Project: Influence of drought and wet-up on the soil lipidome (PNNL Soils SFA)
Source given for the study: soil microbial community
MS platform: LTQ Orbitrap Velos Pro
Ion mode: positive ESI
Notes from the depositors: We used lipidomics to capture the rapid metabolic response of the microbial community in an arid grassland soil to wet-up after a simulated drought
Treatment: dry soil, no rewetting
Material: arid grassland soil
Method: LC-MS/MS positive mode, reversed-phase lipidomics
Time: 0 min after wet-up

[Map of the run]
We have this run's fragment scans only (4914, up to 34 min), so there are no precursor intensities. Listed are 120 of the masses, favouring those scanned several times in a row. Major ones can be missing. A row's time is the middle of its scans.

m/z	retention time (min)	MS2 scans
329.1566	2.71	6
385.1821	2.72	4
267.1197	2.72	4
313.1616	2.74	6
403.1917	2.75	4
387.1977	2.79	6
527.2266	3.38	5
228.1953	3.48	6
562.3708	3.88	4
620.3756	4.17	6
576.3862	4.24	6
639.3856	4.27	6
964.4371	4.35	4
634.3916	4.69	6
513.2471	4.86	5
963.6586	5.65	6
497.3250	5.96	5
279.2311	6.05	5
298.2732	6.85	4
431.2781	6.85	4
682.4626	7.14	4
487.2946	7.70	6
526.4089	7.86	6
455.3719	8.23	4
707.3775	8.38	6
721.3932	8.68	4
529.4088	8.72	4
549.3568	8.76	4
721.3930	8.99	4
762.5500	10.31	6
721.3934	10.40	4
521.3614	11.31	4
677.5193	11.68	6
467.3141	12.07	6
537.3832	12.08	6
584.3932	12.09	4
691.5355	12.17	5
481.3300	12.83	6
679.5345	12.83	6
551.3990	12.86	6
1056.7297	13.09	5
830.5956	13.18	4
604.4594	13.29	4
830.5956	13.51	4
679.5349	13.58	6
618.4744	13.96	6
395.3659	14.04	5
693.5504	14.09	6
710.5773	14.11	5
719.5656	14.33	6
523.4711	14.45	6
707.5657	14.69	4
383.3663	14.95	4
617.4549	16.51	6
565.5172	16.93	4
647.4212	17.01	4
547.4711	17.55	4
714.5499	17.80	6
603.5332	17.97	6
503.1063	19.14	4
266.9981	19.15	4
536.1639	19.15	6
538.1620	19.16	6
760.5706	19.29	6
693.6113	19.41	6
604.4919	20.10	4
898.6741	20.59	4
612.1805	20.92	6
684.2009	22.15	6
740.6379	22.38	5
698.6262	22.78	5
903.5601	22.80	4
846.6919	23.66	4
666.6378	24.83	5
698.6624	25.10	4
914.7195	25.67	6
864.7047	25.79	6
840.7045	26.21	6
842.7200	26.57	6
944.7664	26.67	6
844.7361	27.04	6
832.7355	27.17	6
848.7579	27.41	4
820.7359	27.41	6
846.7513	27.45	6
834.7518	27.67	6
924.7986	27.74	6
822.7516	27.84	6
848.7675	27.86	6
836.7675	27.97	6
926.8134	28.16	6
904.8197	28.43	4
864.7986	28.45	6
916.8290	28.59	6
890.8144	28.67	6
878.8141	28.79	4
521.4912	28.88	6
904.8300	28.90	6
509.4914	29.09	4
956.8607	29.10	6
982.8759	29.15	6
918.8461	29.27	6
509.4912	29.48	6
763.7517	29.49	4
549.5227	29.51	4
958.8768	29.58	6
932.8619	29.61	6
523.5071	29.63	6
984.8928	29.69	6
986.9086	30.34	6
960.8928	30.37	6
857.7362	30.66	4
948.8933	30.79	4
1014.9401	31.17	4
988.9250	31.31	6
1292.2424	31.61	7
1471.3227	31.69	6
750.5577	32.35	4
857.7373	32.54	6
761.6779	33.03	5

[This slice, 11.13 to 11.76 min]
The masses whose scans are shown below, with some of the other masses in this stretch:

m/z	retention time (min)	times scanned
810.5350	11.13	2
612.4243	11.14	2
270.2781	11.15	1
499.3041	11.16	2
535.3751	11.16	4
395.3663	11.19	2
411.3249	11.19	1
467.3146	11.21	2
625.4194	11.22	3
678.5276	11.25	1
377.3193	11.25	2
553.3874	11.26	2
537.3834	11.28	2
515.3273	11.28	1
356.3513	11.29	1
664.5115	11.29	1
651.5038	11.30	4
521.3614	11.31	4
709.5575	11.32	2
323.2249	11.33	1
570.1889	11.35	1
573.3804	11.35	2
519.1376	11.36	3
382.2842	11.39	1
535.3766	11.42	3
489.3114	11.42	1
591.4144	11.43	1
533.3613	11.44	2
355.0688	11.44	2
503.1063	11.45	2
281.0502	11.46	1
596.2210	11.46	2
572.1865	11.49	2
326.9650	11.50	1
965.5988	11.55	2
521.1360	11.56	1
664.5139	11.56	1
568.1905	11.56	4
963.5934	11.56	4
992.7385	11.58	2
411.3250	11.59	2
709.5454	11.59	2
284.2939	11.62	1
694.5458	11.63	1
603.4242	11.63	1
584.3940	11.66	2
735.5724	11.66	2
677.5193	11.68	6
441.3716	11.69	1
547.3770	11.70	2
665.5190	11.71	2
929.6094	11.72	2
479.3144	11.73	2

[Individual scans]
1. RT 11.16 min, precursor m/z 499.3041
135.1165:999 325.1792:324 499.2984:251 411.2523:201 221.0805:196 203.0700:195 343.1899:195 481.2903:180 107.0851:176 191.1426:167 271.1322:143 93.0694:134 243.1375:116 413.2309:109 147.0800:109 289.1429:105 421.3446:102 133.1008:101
Composition C30H43O6+; not identified further. Estimated probability 0.97.
Annotated peaks:
- 93.0694 C7H9+
- 107.0851 C8H11+
- 133.1008 C10H13+
- 135.1165 C10H15+
- 147.0800 C10H11O+
- 191.1426 C13H19O+
- 203.0700 C12H11O3+
- 221.0805 C12H13O4+
- 243.1375 C16H19O2+
- 271.1322 C17H19O3+
- 289.1429 C17H21O4+
- 325.1792 C21H25O3+
- 343.1899 C21H27O4+
- 411.2523 C26H35O4+ loss of C4H8O2
- 413.2309 C25H33O5+ loss of C5H10O
- 499.2984 C30H43O6+ (precursor)

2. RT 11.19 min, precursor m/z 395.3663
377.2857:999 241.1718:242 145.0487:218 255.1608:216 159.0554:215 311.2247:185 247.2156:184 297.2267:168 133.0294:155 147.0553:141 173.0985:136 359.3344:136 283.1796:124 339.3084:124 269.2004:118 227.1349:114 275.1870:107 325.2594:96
Best ion formula, uncertain: C29H47+. A better scan would help confirm this. Much of the strong signal is not assigned to this ion.

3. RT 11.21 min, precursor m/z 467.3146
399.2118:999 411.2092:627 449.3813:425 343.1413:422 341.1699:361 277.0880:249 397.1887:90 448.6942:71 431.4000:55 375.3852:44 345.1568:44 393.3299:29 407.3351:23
Best ion formula, uncertain: C30H43O4+. A better scan would help confirm this. Much of the strong signal is not assigned to this ion.

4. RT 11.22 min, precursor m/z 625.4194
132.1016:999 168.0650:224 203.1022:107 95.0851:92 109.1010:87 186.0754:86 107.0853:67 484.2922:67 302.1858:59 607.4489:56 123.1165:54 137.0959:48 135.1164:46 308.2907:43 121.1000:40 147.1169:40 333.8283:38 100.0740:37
Best ion formula, uncertain: C37H57N2O6+. A better scan would help confirm this. Estimated probability 0.73.
Annotated peaks:
- 95.0851 C7H11+
- 107.0853 C8H11+
- 109.1010 C8H13+
- 121.1000 C9H13+
- 123.1165 C9H15+
- 132.1016 C6H14NO2+
- 135.1164 C10H15+
- 137.0959 C9H13O+
- 168.0650 C8H10NO3+
- 186.0754 C8H12NO4+
- 203.1022 C8H15N2O4+

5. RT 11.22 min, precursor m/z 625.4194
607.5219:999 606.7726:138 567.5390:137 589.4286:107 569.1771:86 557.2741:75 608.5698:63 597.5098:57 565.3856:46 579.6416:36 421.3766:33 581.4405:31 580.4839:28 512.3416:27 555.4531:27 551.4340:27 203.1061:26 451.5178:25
Best ion formula, uncertain: C37H57N2O6+. A better scan would help confirm this. Much of the strong signal is not assigned to this ion.

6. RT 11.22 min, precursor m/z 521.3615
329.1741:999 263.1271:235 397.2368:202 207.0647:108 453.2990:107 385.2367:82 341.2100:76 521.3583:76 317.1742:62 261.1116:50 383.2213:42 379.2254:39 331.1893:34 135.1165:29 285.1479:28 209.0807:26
Precursor ion composition C34H49O4+; no structure assigned.
Annotated peaks:
- 207.0647 C11H11O4+
- 261.1116 C15H17O4+
- 263.1271 C15H19O4+
- 317.1742 C19H25O4+
- 329.1741 C20H25O4+
- 341.2100 C22H29O3+
- 383.2213 C24H31O4+
- 385.2367 C24H33O4+
- 397.2368 C25H33O4+
- 453.2990 C29H41O4+ loss of C5H8
- 521.3583 C34H49O4+ (precursor)

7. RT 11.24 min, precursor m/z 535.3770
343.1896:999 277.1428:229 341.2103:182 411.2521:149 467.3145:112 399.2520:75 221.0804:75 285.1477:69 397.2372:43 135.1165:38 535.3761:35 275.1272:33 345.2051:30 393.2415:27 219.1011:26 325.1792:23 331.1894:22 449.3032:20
Best ion formula, uncertain: C35H51O4+. Estimated probability 0.76. Likely class: Prenol lipids.
Annotated peaks:
- 221.0804 C12H13O4+
- 277.1428 C16H21O4+
- 285.1477 C18H21O3+
- 341.2103 C22H29O3+
- 343.1896 C21H27O4+
- 397.2372 C25H33O4+
- 399.2520 C25H35O4+
- 411.2521 C26H35O4+
- 467.3145 C30H43O4+ loss of C5H8
- 535.3761 C35H51O4+ (precursor)

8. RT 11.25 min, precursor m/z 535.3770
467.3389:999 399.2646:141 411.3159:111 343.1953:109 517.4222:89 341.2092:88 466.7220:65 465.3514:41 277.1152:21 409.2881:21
Best ion formula, uncertain: C35H51O4+. A better scan would help confirm this. Much of the strong signal is not assigned to this ion.

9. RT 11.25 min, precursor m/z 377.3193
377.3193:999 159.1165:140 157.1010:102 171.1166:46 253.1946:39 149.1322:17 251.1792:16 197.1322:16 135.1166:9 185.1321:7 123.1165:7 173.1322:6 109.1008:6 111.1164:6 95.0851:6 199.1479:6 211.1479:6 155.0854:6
Best ion formula, uncertain: C28H41+. Estimated probability 0.75.
Annotated peaks:
- 95.0851 C7H11+
- 109.1008 C8H13+
- 111.1164 C8H15+
- 123.1165 C9H15+
- 135.1166 C10H15+
- 149.1322 C11H17+
- 157.1010 C12H13+
- 159.1165 C12H15+
- 171.1166 C13H15+
- 173.1322 C13H17+
- 185.1321 C14H17+
- 197.1322 C15H17+
- 199.1479 C15H19+
- 211.1479 C16H19+
- 251.1792 C19H23+
- 253.1946 C19H25+
- 377.3193 C28H41+ (precursor)

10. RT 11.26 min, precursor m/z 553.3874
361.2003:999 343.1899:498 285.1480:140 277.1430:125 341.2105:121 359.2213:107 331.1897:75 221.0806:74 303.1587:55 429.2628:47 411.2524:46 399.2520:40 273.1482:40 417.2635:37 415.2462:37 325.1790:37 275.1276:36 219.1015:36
Likely formula C35H52O5 ([M+H]+, ion C35H53O5+). Estimated probability 0.95. Likely class: Prenol lipids.
Possible structures for C35H52O5 [M+H]+ (probability):
- CC(C)=CCCC(C)=CCC12CC3CC(C(C)(C)O)C(CC=C(C)C)(C1=O)C(=O)C(C(=O)C(C)C)(C2=O)C3(C)C 14%
- other 86%
Annotated peaks:
- 221.0806 C12H13O4+
- 277.1430 C16H21O4+
- 285.1480 C18H21O3+
- 303.1587 C18H23O4+
- 331.1897 C20H27O4+
- 341.2105 C22H29O3+
- 343.1899 C21H27O4+
- 359.2213 C22H31O4+
- 361.2003 C21H29O5+
- 399.2520 C25H35O4+
- 411.2524 C26H35O4+
- 429.2628 C26H37O5+

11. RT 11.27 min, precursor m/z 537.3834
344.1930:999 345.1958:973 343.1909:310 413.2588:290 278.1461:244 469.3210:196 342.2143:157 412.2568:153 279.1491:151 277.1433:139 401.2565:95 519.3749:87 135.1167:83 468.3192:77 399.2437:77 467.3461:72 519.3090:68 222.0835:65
Best ion formula, uncertain: C35H51O4+. What was isolated is the M+2 isotope of that ion.

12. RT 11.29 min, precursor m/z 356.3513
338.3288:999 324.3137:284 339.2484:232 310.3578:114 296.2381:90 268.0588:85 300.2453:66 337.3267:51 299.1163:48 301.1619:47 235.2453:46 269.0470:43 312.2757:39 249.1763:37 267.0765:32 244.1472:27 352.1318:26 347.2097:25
Best ion formula, uncertain: C22H46NO2+.

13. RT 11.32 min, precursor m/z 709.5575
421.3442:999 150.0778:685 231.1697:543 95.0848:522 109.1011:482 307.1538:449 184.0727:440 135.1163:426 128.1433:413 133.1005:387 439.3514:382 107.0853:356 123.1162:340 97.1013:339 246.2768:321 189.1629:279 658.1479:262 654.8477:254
By mass alone: 135.1163 C10H15+, 133.1005 C10H13+, 128.1433 C8H18N+, 123.1162 C9H15+, 109.1011 C8H13+, 107.0853 C8H11+, 97.1013 C7H13+, 95.0848 C7H11+.

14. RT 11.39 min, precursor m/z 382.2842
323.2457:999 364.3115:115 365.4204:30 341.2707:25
Best ion formula, uncertain: C24H36N3O+. A better scan would help confirm this. Estimated probability 0.71.
Annotated peaks:
- 323.2457 C22H31N2+ loss of C2H5NO

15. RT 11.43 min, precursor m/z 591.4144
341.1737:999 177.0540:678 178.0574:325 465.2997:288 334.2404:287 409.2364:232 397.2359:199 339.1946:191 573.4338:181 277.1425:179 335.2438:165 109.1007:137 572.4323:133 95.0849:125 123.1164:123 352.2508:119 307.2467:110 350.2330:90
By mass alone: 123.1164 C9H15+, 109.1007 C8H13+, 95.0849 C7H11+.

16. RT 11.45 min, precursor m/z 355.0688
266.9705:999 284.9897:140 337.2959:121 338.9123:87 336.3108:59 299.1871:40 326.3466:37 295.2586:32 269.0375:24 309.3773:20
Likely inorganic or metal-containing ion. A better scan would help confirm this. Estimated probability 0.78.

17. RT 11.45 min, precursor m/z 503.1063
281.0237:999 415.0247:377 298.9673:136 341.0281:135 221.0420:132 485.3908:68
Likely siloxane background ion. A better scan would help confirm this. Estimated probability 0.93.

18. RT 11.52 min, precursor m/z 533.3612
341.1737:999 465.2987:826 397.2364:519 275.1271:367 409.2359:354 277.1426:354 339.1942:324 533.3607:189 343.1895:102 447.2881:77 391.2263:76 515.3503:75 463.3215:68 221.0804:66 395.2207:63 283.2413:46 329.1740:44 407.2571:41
Best ion formula, uncertain: C35H49O4+. Estimated probability 0.87.
Annotated peaks:
- 221.0804 C12H13O4+
- 275.1271 C16H19O4+
- 277.1426 C16H21O4+
- 283.2413 C21H31+
- 329.1740 C20H25O4+
- 339.1942 C22H27O3+
- 341.1737 C21H25O4+
- 343.1895 C21H27O4+
- 391.2263 C26H31O3+
- 395.2207 C25H31O4+
- 397.2364 C25H33O4+
- 407.2571 C27H35O3+
- 409.2359 C26H33O4+
- 447.2881 C30H39O3+ loss of C5H10O
- 463.3215 C31H43O3+ loss of C4H6O
- 465.2987 C30H41O4+ loss of C5H8
- 515.3503 C35H47O3+ loss of H2O
- 533.3607 C35H49O4+ (precursor)

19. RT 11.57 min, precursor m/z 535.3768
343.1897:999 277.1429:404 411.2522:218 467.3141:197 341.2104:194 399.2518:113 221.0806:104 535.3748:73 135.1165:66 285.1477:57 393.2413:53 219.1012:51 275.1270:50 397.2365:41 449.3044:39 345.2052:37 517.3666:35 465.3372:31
Best ion formula, uncertain: C35H51O4+. Estimated probability 0.76. Likely class: Prenol lipids.
Annotated peaks:
- 135.1165 C10H15+
- 219.1012 C13H15O3+
- 221.0806 C12H13O4+
- 275.1270 C16H19O4+
- 277.1429 C16H21O4+
- 285.1477 C18H21O3+
- 341.2104 C22H29O3+
- 343.1897 C21H27O4+
- 393.2413 C26H33O3+
- 397.2365 C25H33O4+
- 399.2518 C25H35O4+
- 411.2522 C26H35O4+
- 467.3141 C30H43O4+ loss of C5H8
- 535.3748 C35H51O4+ (precursor)

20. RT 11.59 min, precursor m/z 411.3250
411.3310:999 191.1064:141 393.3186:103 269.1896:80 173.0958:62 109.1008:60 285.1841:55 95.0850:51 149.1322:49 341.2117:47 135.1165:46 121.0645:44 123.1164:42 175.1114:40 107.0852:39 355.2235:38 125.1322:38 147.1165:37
By mass alone: 149.1322 C11H17+, 147.1165 C11H15+, 135.1165 C10H15+, 125.1322 C9H17+, 123.1164 C9H15+, 121.0645 C8H9O+, 109.1008 C8H13+, 107.0852 C8H11+, 95.0850 C7H11+.

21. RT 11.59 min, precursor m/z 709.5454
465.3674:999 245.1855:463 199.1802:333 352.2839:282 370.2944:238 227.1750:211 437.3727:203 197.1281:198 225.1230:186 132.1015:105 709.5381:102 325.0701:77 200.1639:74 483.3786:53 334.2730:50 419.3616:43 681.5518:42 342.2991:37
Likely formula C39H72N4O7 ([M+H]+, ion C39H73N4O7+). Estimated probability 0.91.
Annotated peaks:
- 132.1015 C6H14NO2+
- 197.1281 C10H17N2O2+
- 199.1802 C11H23N2O+
- 200.1639 C11H22NO2+
- 225.1230 C11H17N2O3+
- 227.1750 C12H23N2O2+
- 245.1855 C12H25N2O3+
- 334.2730 C21H36NO2+
- 352.2839 C21H38NO3+
- 370.2944 C21H40NO4+
- 419.3616 C26H47N2O2+
- 437.3727 C26H49N2O3+
- 465.3674 C27H49N2O4+
- 483.3786 C27H51N2O5+
- 681.5518 C38H73N4O6+ loss of CO
- 709.5381 C39H73N4O7+ (precursor)

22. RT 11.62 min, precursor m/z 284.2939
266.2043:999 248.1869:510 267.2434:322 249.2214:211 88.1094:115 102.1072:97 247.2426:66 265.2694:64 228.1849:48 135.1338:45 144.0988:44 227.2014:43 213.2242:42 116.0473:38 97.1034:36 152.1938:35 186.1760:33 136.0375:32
Best ion formula, uncertain: C18H38NO+. Much of the strong signal is not assigned to this ion.

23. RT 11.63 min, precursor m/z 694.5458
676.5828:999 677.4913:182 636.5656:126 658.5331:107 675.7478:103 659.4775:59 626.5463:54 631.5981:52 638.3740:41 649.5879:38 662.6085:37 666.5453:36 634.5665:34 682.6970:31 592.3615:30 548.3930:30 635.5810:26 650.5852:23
Likely inorganic or metal-containing ion. Estimated probability 0.65.

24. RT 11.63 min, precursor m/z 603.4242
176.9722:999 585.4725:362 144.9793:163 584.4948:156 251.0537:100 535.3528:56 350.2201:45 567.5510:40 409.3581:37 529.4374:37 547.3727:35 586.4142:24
Best ion formula, uncertain: C36H59O7+. A better scan would help confirm this. Much of the strong signal is not assigned to this ion.

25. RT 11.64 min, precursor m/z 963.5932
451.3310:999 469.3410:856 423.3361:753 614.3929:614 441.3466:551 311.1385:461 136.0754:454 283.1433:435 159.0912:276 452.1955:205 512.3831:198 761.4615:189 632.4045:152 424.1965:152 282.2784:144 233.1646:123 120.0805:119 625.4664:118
By mass alone: 159.0912 C10H11N2+, 136.0754 C8H10NO+, 120.0805 C8H10N+. Commonly read as 159.0912 (tryptophan immonium), 136.0754 (tyrosine immonium), though other structures fit.

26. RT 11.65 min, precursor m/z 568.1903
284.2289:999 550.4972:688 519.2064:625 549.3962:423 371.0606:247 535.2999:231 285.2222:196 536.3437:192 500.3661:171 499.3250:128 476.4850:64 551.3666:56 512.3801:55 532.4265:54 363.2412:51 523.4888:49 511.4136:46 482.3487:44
Likely siloxane background ion. A better scan would help confirm this. Estimated probability 0.93.

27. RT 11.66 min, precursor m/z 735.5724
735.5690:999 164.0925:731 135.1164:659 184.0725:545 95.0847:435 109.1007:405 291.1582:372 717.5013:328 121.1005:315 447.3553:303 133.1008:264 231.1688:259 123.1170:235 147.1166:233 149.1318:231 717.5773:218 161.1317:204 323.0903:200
By mass alone: 161.1317 C12H17+, 149.1318 C11H17+, 147.1166 C11H15+, 135.1164 C10H15+, 133.1008 C10H13+, 123.1170 C9H15+, 121.1005 C9H13+, 109.1007 C8H13+, 95.0847 C7H11+.

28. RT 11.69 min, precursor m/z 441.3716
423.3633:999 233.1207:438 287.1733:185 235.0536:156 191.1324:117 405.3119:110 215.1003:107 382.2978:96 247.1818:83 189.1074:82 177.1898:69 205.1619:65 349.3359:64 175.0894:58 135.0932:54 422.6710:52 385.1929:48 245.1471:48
Best ion formula, uncertain: C30H49O2+.

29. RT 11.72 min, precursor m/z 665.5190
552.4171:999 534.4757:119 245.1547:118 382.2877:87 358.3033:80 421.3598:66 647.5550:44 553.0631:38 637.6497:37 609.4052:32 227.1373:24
Likely formula C37H68N4O6 ([M+H]+, ion C37H69N4O6+). Estimated probability 0.84. Likely class: Peptidomimetics. A better scan would help confirm this.
Annotated peaks:
- 534.4757 C36H60N3+
- 552.4171 C34H54N3O3+

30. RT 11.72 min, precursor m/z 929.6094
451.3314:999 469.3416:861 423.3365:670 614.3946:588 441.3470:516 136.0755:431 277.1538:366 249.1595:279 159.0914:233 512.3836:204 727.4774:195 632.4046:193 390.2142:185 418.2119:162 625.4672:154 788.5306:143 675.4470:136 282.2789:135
By mass alone: 159.0914 C10H11N2+, 136.0755 C8H10NO+. Commonly read as 159.0914 (tryptophan immonium), 136.0755 (tyrosine immonium), though other structures fit.

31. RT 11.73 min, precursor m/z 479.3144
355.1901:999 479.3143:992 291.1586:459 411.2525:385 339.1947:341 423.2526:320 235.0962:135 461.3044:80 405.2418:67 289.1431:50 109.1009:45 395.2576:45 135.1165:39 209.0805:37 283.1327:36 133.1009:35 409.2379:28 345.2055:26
Composition C31H43O4+; not identified further. Estimated probability 0.90.
Annotated peaks:
- 109.1009 C8H13+
- 235.0962 C13H15O4+
- 289.1431 C17H21O4+
- 291.1586 C17H23O4+
- 339.1947 C22H27O3+
- 355.1901 C22H27O4+
- 395.2576 C26H35O3+ loss of C5H8O
- 405.2418 C27H33O3+ loss of C4H10O
- 411.2525 C26H35O4+ loss of C5H8
- 423.2526 C27H35O4+ loss of C4H8
- 461.3044 C31H41O3+ loss of H2O
- 479.3143 C31H43O4+ (precursor)

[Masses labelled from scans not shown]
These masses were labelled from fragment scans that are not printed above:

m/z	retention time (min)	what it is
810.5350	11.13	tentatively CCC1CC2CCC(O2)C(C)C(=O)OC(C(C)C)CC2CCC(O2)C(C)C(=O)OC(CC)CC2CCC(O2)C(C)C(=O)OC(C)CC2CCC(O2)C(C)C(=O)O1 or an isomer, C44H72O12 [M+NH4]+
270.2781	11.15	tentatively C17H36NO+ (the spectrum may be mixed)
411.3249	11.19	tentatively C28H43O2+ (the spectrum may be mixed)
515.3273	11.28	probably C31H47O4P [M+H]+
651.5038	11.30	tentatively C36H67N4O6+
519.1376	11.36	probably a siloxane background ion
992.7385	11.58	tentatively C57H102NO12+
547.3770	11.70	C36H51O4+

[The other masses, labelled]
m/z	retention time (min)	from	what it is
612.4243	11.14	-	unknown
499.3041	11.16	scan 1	C30H43O6+
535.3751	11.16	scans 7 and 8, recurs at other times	tentatively C35H51O4+ (perhaps background, or a peak's tail)
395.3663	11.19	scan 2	tentatively C29H47+ (the spectrum may be mixed)
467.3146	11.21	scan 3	tentatively C30H43O4+ (the spectrum may be mixed)
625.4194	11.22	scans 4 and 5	tentatively C37H57N2O6+
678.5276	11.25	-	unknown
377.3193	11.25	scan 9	tentatively C28H41+
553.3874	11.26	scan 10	probably C35H52O5 [M+H]+
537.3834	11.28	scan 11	perhaps an isotope peak of C35H51O4+
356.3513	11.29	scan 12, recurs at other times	tentatively C22H46NO2+ (perhaps background, or a peak's tail)
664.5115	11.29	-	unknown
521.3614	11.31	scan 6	C34H49O4+
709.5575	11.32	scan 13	unknown
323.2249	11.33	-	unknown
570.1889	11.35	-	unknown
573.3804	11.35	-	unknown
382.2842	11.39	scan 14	tentatively C24H36N3O+
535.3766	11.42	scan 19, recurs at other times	tentatively C35H51O4+ (perhaps background, or a peak's tail)
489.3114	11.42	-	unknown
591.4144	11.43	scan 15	unknown
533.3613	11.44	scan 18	tentatively C35H49O4+
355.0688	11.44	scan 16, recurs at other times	probably an inorganic or metal-containing ion (perhaps background, or a peak's tail)
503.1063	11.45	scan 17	probably a siloxane background ion
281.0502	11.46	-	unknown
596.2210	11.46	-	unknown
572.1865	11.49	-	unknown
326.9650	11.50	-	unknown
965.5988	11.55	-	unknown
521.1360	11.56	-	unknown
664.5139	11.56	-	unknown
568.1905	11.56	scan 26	probably a siloxane background ion
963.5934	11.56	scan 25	unknown
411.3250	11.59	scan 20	unknown
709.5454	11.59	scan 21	probably C39H72N4O7 [M+H]+
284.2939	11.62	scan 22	tentatively C18H38NO+ (the spectrum may be mixed)
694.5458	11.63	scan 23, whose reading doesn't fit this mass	unknown
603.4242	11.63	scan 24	tentatively C36H59O7+ (the spectrum may be mixed)
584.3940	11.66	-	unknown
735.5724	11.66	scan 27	unknown
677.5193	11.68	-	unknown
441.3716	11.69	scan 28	tentatively C30H49O2+
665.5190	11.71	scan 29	probably C37H68N4O6 [M+H]+
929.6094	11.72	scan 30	unknown
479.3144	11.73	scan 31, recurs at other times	C31H43O4+ (perhaps background, or a peak's tail)